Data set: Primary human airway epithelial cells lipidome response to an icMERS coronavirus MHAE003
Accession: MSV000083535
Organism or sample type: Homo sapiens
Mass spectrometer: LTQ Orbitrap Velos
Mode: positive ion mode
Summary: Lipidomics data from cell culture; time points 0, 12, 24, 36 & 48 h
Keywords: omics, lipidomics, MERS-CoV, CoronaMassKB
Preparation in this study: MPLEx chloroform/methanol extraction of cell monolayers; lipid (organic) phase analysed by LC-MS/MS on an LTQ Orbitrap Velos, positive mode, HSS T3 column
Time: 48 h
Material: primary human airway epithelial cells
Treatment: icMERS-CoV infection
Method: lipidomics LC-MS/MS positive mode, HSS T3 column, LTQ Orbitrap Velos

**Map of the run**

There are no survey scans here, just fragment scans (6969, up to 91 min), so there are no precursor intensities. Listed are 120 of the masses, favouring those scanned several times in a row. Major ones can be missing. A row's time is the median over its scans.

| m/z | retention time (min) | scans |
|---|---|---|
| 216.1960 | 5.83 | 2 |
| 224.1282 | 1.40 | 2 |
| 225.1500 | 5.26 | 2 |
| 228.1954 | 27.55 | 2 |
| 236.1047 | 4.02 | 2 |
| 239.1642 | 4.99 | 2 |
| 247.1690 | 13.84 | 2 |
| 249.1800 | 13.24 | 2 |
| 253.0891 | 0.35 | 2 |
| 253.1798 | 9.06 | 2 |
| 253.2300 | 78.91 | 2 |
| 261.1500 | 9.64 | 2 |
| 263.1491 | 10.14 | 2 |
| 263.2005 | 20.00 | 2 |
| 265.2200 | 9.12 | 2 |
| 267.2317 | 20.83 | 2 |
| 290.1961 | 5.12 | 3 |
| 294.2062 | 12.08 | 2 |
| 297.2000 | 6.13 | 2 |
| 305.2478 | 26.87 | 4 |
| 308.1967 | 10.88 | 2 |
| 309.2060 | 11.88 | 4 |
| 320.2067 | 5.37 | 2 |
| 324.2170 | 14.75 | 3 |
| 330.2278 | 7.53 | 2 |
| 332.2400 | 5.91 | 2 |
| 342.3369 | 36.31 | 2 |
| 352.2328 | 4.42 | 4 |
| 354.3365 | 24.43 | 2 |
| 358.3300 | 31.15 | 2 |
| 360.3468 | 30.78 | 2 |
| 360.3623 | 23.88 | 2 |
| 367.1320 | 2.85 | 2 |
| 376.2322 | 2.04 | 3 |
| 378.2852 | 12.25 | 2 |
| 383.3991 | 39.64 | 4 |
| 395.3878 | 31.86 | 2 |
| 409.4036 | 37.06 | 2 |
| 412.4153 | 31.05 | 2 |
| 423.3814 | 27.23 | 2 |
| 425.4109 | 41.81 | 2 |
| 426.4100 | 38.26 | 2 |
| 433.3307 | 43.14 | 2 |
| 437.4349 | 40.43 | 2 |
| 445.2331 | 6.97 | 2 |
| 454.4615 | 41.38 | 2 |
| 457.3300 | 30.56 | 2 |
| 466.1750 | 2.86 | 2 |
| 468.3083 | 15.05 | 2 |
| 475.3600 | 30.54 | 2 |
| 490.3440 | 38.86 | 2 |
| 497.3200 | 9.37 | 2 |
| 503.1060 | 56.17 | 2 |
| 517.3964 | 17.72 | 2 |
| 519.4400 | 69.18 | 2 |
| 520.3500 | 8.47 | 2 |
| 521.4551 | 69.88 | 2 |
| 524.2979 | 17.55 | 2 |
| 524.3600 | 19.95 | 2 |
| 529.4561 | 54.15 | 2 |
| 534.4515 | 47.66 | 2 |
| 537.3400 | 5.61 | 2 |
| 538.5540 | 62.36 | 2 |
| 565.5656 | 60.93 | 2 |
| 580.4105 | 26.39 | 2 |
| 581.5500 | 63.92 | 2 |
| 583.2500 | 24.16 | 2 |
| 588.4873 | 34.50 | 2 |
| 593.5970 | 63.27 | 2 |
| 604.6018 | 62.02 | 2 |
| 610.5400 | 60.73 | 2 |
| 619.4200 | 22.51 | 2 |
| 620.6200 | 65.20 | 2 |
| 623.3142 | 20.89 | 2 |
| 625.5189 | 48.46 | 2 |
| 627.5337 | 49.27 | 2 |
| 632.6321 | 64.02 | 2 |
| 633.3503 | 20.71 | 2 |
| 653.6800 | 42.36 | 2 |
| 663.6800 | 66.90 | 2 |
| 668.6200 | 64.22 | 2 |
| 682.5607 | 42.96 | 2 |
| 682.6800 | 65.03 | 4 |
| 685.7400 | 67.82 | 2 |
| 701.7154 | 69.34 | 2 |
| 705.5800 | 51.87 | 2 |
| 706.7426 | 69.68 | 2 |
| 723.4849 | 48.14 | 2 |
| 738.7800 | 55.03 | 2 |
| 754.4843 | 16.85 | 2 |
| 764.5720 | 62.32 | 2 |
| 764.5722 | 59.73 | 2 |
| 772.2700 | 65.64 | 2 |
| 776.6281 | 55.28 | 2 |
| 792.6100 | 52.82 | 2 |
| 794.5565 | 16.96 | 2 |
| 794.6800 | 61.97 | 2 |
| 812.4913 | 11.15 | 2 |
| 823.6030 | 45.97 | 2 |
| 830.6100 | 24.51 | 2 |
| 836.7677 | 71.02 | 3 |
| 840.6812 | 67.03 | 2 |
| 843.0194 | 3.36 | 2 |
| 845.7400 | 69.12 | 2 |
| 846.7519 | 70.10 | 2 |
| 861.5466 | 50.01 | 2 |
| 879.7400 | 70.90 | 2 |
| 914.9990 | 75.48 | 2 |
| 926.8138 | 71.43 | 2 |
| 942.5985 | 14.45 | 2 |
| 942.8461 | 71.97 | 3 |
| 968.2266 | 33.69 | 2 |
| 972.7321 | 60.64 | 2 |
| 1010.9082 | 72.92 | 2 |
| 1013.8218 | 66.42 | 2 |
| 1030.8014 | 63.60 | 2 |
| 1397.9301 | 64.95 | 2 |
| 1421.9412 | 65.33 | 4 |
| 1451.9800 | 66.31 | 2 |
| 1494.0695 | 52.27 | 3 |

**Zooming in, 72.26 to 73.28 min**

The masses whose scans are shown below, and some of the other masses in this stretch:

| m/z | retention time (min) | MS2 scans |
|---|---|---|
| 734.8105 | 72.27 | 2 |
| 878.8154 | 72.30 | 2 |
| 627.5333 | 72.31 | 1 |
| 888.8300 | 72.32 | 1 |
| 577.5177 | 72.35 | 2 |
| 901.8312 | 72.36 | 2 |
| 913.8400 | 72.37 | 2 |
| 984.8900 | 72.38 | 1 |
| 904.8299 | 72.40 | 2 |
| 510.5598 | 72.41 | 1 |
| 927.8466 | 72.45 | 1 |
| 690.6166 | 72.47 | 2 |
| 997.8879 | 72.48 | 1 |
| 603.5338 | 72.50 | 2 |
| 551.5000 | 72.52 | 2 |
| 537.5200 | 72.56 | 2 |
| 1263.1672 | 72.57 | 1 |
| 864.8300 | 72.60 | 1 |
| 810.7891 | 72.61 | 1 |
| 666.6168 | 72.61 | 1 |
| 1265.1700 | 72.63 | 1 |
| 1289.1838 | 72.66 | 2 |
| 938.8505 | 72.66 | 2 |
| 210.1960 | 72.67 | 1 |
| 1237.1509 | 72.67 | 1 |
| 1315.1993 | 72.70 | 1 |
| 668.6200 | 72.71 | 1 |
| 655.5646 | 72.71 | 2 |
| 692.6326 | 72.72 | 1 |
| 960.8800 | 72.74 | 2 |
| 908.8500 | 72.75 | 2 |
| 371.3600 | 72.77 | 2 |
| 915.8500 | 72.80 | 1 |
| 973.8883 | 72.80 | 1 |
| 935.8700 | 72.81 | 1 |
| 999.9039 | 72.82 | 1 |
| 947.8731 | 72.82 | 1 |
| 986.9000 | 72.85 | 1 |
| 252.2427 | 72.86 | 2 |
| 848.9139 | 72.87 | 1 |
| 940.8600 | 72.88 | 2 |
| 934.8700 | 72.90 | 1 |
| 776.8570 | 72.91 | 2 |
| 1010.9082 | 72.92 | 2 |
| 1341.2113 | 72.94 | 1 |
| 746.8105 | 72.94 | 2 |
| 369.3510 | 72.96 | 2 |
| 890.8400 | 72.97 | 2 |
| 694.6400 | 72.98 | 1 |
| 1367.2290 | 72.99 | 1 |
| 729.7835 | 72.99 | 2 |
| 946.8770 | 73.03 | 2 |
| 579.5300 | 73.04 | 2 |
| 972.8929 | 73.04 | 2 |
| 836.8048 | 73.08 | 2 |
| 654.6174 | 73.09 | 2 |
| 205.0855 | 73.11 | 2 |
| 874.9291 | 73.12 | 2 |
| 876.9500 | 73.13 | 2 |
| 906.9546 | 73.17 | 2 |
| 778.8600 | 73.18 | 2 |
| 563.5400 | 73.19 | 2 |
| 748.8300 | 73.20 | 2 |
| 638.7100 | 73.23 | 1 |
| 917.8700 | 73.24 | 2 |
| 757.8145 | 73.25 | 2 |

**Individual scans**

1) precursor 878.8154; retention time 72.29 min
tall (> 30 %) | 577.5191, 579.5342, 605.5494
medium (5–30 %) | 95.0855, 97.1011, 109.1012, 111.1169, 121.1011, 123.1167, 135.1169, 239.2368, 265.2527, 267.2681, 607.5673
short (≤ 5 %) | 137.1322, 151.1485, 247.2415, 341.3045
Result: triacylglycerol; TG 52:1; C55H104O6; [M+NH4]+.
Peaks: 607.5673 C39H75O4+; 605.5494 C39H73O4+; 579.5342 C37H71O4+; 577.5191 C37H69O4+; 341.3045 C21H41O3+; 267.2681 C18H35O+; 265.2527 C18H33O+; 239.2368 C16H31O+; 137.1322 C10H17+; 135.1169 C10H15+; 123.1167 C9H15+; 121.1011 C9H13+; 111.1169 C8H15+; 109.1012 C8H13+; 97.1011 C7H13+; 95.0855 C7H11+

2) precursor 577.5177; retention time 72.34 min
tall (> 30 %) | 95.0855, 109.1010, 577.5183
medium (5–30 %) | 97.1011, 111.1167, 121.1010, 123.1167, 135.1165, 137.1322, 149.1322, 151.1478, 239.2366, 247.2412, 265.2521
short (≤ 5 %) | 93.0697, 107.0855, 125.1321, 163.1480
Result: Composition C37H69O4+; not identified further.
Peaks: 577.5183 precursor; 265.2521 C18H33O+; 247.2412 C18H31+; 239.2366 C16H31O+; 163.1480 C12H19+; 151.1478 C11H19+; 149.1322 C11H17+; 137.1322 C10H17+; 135.1165 C10H15+; 125.1321 C9H17+; 123.1167 C9H15+; 121.1010 C9H13+; 111.1167 C8H15+; 109.1010 C8H13+; 107.0855 C8H11+; 97.1011 C7H13+; 95.0855 C7H11+; 93.0697 C7H9+

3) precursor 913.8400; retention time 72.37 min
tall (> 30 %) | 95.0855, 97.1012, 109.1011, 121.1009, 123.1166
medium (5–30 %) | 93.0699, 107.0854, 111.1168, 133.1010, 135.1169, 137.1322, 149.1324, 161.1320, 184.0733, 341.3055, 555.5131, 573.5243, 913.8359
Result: Low-mass fragments fit 161.1320 C12H17+, 149.1324 C11H17+, 137.1322 C10H17+, 135.1169 C10H15+, 133.1010 C10H13+, 123.1166 C9H15+, 121.1009 C9H13+, 111.1168 C8H15+, 109.1011 C8H13+, 107.0854 C8H11+, 97.1012 C7H13+, 95.0855 C7H11+, 93.0699 C7H9+.

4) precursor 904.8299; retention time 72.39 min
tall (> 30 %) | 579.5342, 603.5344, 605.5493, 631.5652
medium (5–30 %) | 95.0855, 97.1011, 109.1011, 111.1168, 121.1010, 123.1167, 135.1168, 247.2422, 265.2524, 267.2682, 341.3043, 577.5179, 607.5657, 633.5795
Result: Lipid: TG 54:2 (C57H106O6, [M+NH4]+). Only the total of carbons and double bonds is known.
Peaks: 633.5795 C41H77O4+; 631.5652 C41H75O4+; 607.5657 C39H75O4+; 605.5493 C39H73O4+; 603.5344 C39H71O4+; 579.5342 C37H71O4+; 577.5179 C37H69O4+; 341.3043 C21H41O3+; 267.2682 C18H35O+; 265.2524 C18H33O+; 247.2422 C18H31+; 135.1168 C10H15+; 123.1167 C9H15+; 121.1010 C9H13+; 111.1168 C8H15+; 109.1011 C8H13+; 97.1011 C7H13+; 95.0855 C7H11+

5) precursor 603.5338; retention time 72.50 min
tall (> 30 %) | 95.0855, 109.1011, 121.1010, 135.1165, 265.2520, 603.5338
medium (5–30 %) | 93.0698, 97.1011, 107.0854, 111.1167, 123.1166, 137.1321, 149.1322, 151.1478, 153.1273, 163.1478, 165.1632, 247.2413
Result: Likely formula C39H72O5 ([M+H-H2O]+, ion C39H71O4+).
Peaks: 603.5338 precursor; 265.2520 C18H33O+; 247.2413 C18H31+; 165.1632 C12H21+; 163.1478 C12H19+; 153.1273 C10H17O+; 151.1478 C11H19+; 149.1322 C11H17+; 137.1321 C10H17+; 135.1165 C10H15+; 123.1166 C9H15+; 121.1010 C9H13+; 111.1167 C8H15+; 109.1011 C8H13+; 107.0854 C8H11+; 97.1011 C7H13+; 95.0855 C7H11+; 93.0698 C7H9+

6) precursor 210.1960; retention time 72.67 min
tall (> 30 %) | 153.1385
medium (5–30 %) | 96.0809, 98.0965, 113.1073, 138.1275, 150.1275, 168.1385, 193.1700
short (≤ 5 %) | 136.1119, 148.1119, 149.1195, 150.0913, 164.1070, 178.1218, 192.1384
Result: Likely formula C12H23N3 ([M+H]+, ion C12H24N3+).
Peaks: 193.1700 C12H21N2+ loss of NH3; 153.1385 C9H17N2+ loss of C3H7N; 150.1275 C10H16N+ loss of C2H8N2; 138.1275 C9H16N+ loss of C3H8N2; 113.1073 C6H13N2+ loss of C6H11N; 98.0965 C6H12N+; 96.0809 C6H10N+

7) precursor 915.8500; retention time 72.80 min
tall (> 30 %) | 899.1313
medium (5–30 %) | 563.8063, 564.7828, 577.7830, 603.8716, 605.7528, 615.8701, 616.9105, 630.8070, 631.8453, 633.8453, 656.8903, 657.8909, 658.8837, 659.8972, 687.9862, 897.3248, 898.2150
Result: Tentative composition C59H112NO5+. What was isolated is the M+1 isotope of that ion.

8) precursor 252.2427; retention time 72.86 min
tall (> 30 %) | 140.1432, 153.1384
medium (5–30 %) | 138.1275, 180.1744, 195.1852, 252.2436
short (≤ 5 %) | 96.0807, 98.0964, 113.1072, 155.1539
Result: Likely formula C15H29N3 ([M+H]+, ion C15H30N3+).
Peaks: 252.2436 precursor; 195.1852 C12H23N2+ loss of C3H7N; 180.1744 C12H22N+ loss of C3H8N2; 153.1384 C9H17N2+ loss of C6H13N; 140.1432 C9H18N+; 138.1275 C9H16N+; 98.0964 C6H12N+

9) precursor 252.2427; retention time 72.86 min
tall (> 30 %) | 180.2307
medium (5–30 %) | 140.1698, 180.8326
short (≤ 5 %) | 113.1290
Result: Composition C15H30N3+; not identified further. This scan alone may not settle the call. Much of the strong signal is not assigned to this ion.

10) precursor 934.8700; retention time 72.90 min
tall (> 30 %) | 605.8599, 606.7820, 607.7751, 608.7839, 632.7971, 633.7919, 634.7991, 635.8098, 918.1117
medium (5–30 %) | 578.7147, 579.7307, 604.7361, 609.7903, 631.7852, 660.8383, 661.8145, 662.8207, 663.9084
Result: Tentative composition C59H114NO6+. What was isolated is the M+2 isotope of that ion.

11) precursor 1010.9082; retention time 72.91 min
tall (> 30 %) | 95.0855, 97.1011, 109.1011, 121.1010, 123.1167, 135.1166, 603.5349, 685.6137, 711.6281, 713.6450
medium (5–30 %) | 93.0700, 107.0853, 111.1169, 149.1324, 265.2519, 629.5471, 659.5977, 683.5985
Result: [M+NH4]+ of TG 62:5, C65H116O6 (rule-based lipid annotation).
Peaks: 713.6450 C47H85O4+; 711.6281 C47H83O4+; 685.6137 C45H81O4+; 683.5985 C45H79O4+; 659.5977 C43H79O4+; 629.5471 C41H73O4+; 603.5349 C39H71O4+; 265.2519 C18H33O+; 149.1324 C11H17+; 135.1166 C10H15+; 123.1167 C9H15+; 121.1010 C9H13+; 111.1169 C8H15+; 109.1011 C8H13+; 107.0853 C8H11+; 97.1011 C7H13+; 95.0855 C7H11+; 93.0700 C7H9+

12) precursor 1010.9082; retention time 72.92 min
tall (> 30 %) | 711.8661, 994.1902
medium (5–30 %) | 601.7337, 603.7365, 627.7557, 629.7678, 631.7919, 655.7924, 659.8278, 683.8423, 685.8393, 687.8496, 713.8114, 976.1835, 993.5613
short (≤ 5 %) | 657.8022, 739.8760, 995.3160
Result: Tentative composition C65H120NO6+. Much of the strong signal is not assigned to this ion.

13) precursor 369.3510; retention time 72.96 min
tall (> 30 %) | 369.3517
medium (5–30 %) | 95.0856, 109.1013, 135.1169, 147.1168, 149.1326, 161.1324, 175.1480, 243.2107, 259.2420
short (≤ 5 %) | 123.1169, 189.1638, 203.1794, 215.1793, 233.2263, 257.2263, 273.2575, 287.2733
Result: Composition C27H45+; not identified further. Likely class: Steroids and steroid derivatives.
Peaks: 369.3517 precursor; 287.2733 C21H35+ loss of C6H10; 273.2575 C20H33+ loss of C7H12; 259.2420 C19H31+; 257.2263 C19H29+; 243.2107 C18H27+; 233.2263 C17H29+; 215.1793 C16H23+; 203.1794 C15H23+; 189.1638 C14H21+; 175.1480 C13H19+; 161.1324 C12H17+; 149.1326 C11H17+; 147.1168 C11H15+; 135.1169 C10H15+; 123.1169 C9H15+; 109.1013 C8H13+; 95.0856 C7H11+

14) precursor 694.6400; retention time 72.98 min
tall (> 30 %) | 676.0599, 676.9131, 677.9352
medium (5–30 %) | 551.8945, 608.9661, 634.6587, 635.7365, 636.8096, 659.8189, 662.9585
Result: Likely inorganic or metal-containing ion.

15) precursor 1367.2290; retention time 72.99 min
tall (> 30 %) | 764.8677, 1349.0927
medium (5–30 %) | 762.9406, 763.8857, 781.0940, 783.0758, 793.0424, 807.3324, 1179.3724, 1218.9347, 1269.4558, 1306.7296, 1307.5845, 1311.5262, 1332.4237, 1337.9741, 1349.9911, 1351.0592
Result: Tentative composition C94H160NO4+. Another ion of the same compound would help confirm this. Much of the strong signal is not assigned to this ion.

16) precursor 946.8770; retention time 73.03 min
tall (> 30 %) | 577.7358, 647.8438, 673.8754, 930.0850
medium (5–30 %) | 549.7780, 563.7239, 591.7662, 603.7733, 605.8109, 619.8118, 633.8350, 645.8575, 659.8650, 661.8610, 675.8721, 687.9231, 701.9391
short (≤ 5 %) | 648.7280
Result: Tentative composition C60H116NO6+.

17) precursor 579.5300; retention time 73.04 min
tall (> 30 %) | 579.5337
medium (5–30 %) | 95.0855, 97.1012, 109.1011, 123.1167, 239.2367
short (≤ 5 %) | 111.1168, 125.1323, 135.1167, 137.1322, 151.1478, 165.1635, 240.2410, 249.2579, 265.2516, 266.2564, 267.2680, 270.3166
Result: Tentative composition C37H71O4+.
Peaks: 579.5337 precursor; 267.2680 C18H35O+; 265.2516 C18H33O+; 249.2579 C18H33+; 239.2367 C16H31O+; 165.1635 C12H21+; 151.1478 C11H19+; 137.1322 C10H17+; 135.1167 C10H15+; 125.1323 C9H17+; 123.1167 C9H15+; 111.1168 C8H15+; 109.1011 C8H13+; 97.1012 C7H13+; 95.0855 C7H11+

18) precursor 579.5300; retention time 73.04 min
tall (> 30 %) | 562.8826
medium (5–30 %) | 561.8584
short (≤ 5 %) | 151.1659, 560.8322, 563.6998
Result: Likely inorganic or metal-containing ion.

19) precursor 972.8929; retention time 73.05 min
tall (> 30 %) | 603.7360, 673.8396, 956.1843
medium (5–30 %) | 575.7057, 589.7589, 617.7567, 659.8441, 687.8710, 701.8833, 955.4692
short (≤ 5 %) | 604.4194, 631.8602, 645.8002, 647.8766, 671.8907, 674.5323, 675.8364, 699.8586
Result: Tentative composition C62H118NO6+.

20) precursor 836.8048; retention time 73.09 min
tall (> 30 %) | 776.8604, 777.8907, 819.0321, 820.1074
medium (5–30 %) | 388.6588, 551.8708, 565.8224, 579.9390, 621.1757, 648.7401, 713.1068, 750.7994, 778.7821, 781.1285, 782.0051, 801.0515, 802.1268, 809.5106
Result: Tentative composition C53H106NO5+. This scan alone may not settle the call.

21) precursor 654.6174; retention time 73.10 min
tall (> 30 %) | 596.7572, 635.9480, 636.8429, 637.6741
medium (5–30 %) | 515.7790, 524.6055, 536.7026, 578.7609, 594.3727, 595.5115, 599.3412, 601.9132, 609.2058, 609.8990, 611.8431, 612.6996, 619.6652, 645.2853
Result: Likely inorganic or metal-containing ion.

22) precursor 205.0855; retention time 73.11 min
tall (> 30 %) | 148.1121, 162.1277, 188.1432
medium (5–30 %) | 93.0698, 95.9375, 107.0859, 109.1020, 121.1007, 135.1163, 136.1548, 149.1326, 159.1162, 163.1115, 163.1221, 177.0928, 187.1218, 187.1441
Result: Composition C12H13O3+; not identified further. This scan alone may not settle the call.

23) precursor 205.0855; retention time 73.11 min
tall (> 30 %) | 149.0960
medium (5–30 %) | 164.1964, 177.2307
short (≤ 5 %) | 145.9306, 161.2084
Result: Composition C12H13O3+; not identified further.
Peaks: 149.0960 C10H13O+ loss of C2O2
Candidates for C12H12O3 [M+H]+, with the chance of each: 0.10 4-ethyl-7-methoxycoumarin, CCc1cc(=O)oc2cc(OC)ccc12; 0.90 none of these

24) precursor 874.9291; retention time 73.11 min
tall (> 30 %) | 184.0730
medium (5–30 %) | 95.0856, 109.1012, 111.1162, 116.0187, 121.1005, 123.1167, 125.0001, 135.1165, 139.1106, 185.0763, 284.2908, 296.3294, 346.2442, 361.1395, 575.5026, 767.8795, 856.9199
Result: Mass differences fit H2O to 856.9199. Low-mass fragments fit 135.1165 C10H15+, 123.1167 C9H15+, 121.1005 C9H13+, 111.1162 C8H15+, 109.1012 C8H13+, 95.0856 C7H11+.

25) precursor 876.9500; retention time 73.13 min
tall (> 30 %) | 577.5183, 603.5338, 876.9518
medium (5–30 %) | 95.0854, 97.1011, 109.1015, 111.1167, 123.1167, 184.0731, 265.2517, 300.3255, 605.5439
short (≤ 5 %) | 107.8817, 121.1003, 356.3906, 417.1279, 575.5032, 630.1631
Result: Low-mass fragments fit 123.1167 C9H15+, 121.1003 C9H13+, 111.1167 C8H15+, 109.1015 C8H13+, 97.1011 C7H13+, 95.0854 C7H11+.

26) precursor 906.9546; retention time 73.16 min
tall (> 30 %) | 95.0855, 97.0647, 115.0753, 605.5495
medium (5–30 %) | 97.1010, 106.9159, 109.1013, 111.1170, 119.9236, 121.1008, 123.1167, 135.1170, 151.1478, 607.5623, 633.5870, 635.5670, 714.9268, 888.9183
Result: Low-mass fragments fit 151.1478 C11H19+, 135.1170 C10H15+, 123.1167 C9H15+, 121.1008 C9H13+, 111.1170 C8H15+, 109.1013 C8H13+, 97.1010 C7H13+, 95.0855 C7H11+.

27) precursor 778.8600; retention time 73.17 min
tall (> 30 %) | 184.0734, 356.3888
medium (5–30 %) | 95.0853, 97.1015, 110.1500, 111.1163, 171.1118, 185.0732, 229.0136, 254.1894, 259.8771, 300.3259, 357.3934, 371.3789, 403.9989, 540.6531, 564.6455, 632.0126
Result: Low-mass fragments fit 111.1163 C8H15+, 97.1015 C7H13+, 95.0853 C7H11+.

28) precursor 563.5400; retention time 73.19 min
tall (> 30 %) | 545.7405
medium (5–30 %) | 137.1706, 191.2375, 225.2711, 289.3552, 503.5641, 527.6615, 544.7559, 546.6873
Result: Likely inorganic or metal-containing ion.

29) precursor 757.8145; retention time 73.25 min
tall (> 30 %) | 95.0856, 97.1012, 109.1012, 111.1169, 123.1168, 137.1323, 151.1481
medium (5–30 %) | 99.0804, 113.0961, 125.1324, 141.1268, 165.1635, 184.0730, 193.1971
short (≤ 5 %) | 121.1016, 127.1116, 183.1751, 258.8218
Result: Candidate ion formulas, none certain: C53H105O+ 0.72. Top candidate: [M+H]+ of C53H104O. Under C53H105O+: assigned ions: 183.1751 C12H23O+, 165.1635 C12H21+, 151.1481 C11H19+, 141.1268 C9H17O+, 137.1323 C10H17+, 127.1116 C8H15O+, 125.1324 C9H17+, 123.1168 C9H15+, 121.1016 C9H13+, 113.0961 C7H13O+, 111.1169 C8H15+, 109.1012 C8H13+, 99.0804 C6H11O+, 97.1012 C7H13+, 95.0856 C7H11+.

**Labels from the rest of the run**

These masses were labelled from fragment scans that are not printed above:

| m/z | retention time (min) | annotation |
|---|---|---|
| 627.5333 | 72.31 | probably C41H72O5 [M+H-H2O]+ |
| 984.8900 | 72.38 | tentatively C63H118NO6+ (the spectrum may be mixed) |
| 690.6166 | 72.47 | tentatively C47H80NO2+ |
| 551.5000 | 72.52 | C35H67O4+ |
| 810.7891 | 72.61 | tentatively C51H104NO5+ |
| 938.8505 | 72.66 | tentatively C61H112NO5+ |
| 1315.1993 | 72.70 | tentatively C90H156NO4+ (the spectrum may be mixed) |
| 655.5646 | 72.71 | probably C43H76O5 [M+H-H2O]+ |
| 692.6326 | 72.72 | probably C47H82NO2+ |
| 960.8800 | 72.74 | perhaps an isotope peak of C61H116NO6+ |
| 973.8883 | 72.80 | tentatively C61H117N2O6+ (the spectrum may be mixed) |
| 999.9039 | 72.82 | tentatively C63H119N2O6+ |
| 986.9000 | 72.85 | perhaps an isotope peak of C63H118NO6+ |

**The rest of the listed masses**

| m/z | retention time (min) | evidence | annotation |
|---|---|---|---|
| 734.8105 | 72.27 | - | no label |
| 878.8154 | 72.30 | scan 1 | TG 52:1, C55H104O6 [M+NH4]+ |
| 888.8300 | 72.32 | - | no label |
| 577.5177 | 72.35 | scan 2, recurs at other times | C37H69O4+ (perhaps background, or a peak's tail) |
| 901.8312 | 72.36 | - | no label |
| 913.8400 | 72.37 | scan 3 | no label |
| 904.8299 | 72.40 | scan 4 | TG 54:2, C57H106O6 [M+NH4]+ |
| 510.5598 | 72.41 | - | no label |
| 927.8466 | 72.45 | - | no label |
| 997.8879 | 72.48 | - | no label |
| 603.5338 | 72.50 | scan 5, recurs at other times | probably C39H72O5 [M+H-H2O]+ (perhaps background, or a peak's tail) |
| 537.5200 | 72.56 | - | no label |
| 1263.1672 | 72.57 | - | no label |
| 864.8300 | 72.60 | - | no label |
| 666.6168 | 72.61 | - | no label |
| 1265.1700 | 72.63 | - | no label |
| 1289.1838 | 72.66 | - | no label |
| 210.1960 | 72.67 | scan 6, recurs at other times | probably C12H23N3 [M+H]+ (perhaps background, or a peak's tail) |
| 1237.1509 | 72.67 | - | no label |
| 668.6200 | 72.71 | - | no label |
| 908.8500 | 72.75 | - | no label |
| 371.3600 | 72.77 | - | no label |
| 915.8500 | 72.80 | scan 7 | perhaps an isotope peak of C59H112NO5+ |
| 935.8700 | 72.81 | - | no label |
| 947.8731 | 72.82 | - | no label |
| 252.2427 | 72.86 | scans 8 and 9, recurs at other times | probably C15H29N3 [M+H]+ (perhaps background, or a peak's tail) |
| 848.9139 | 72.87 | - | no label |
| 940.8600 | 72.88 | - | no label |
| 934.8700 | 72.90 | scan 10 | perhaps an isotope peak of C59H114NO6+ |
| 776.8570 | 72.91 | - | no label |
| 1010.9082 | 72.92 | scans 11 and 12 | TG 62:5, C65H116O6 [M+NH4]+ |
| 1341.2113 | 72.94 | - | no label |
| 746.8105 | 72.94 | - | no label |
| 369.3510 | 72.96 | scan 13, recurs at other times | C27H45+ (perhaps background, or a peak's tail) |
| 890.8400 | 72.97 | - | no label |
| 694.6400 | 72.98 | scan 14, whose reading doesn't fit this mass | no label |
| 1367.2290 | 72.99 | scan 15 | tentatively C94H160NO4+ (the spectrum may be mixed) |
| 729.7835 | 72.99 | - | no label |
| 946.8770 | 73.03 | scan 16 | tentatively C60H116NO6+ |
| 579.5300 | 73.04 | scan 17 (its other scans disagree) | tentatively C37H71O4+ |
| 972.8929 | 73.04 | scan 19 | tentatively C62H118NO6+ |
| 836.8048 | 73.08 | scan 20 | tentatively C53H106NO5+ |
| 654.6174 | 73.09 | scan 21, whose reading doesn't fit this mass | no label |
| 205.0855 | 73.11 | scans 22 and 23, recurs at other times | probably C12H13O3+ (perhaps background, or a peak's tail) |
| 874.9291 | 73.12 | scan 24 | no label |
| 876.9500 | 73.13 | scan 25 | no label |
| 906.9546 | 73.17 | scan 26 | no label |
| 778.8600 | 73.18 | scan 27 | no label |
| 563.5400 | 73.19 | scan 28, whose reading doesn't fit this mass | no label |
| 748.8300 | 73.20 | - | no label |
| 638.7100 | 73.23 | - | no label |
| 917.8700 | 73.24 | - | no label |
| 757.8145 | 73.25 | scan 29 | no label |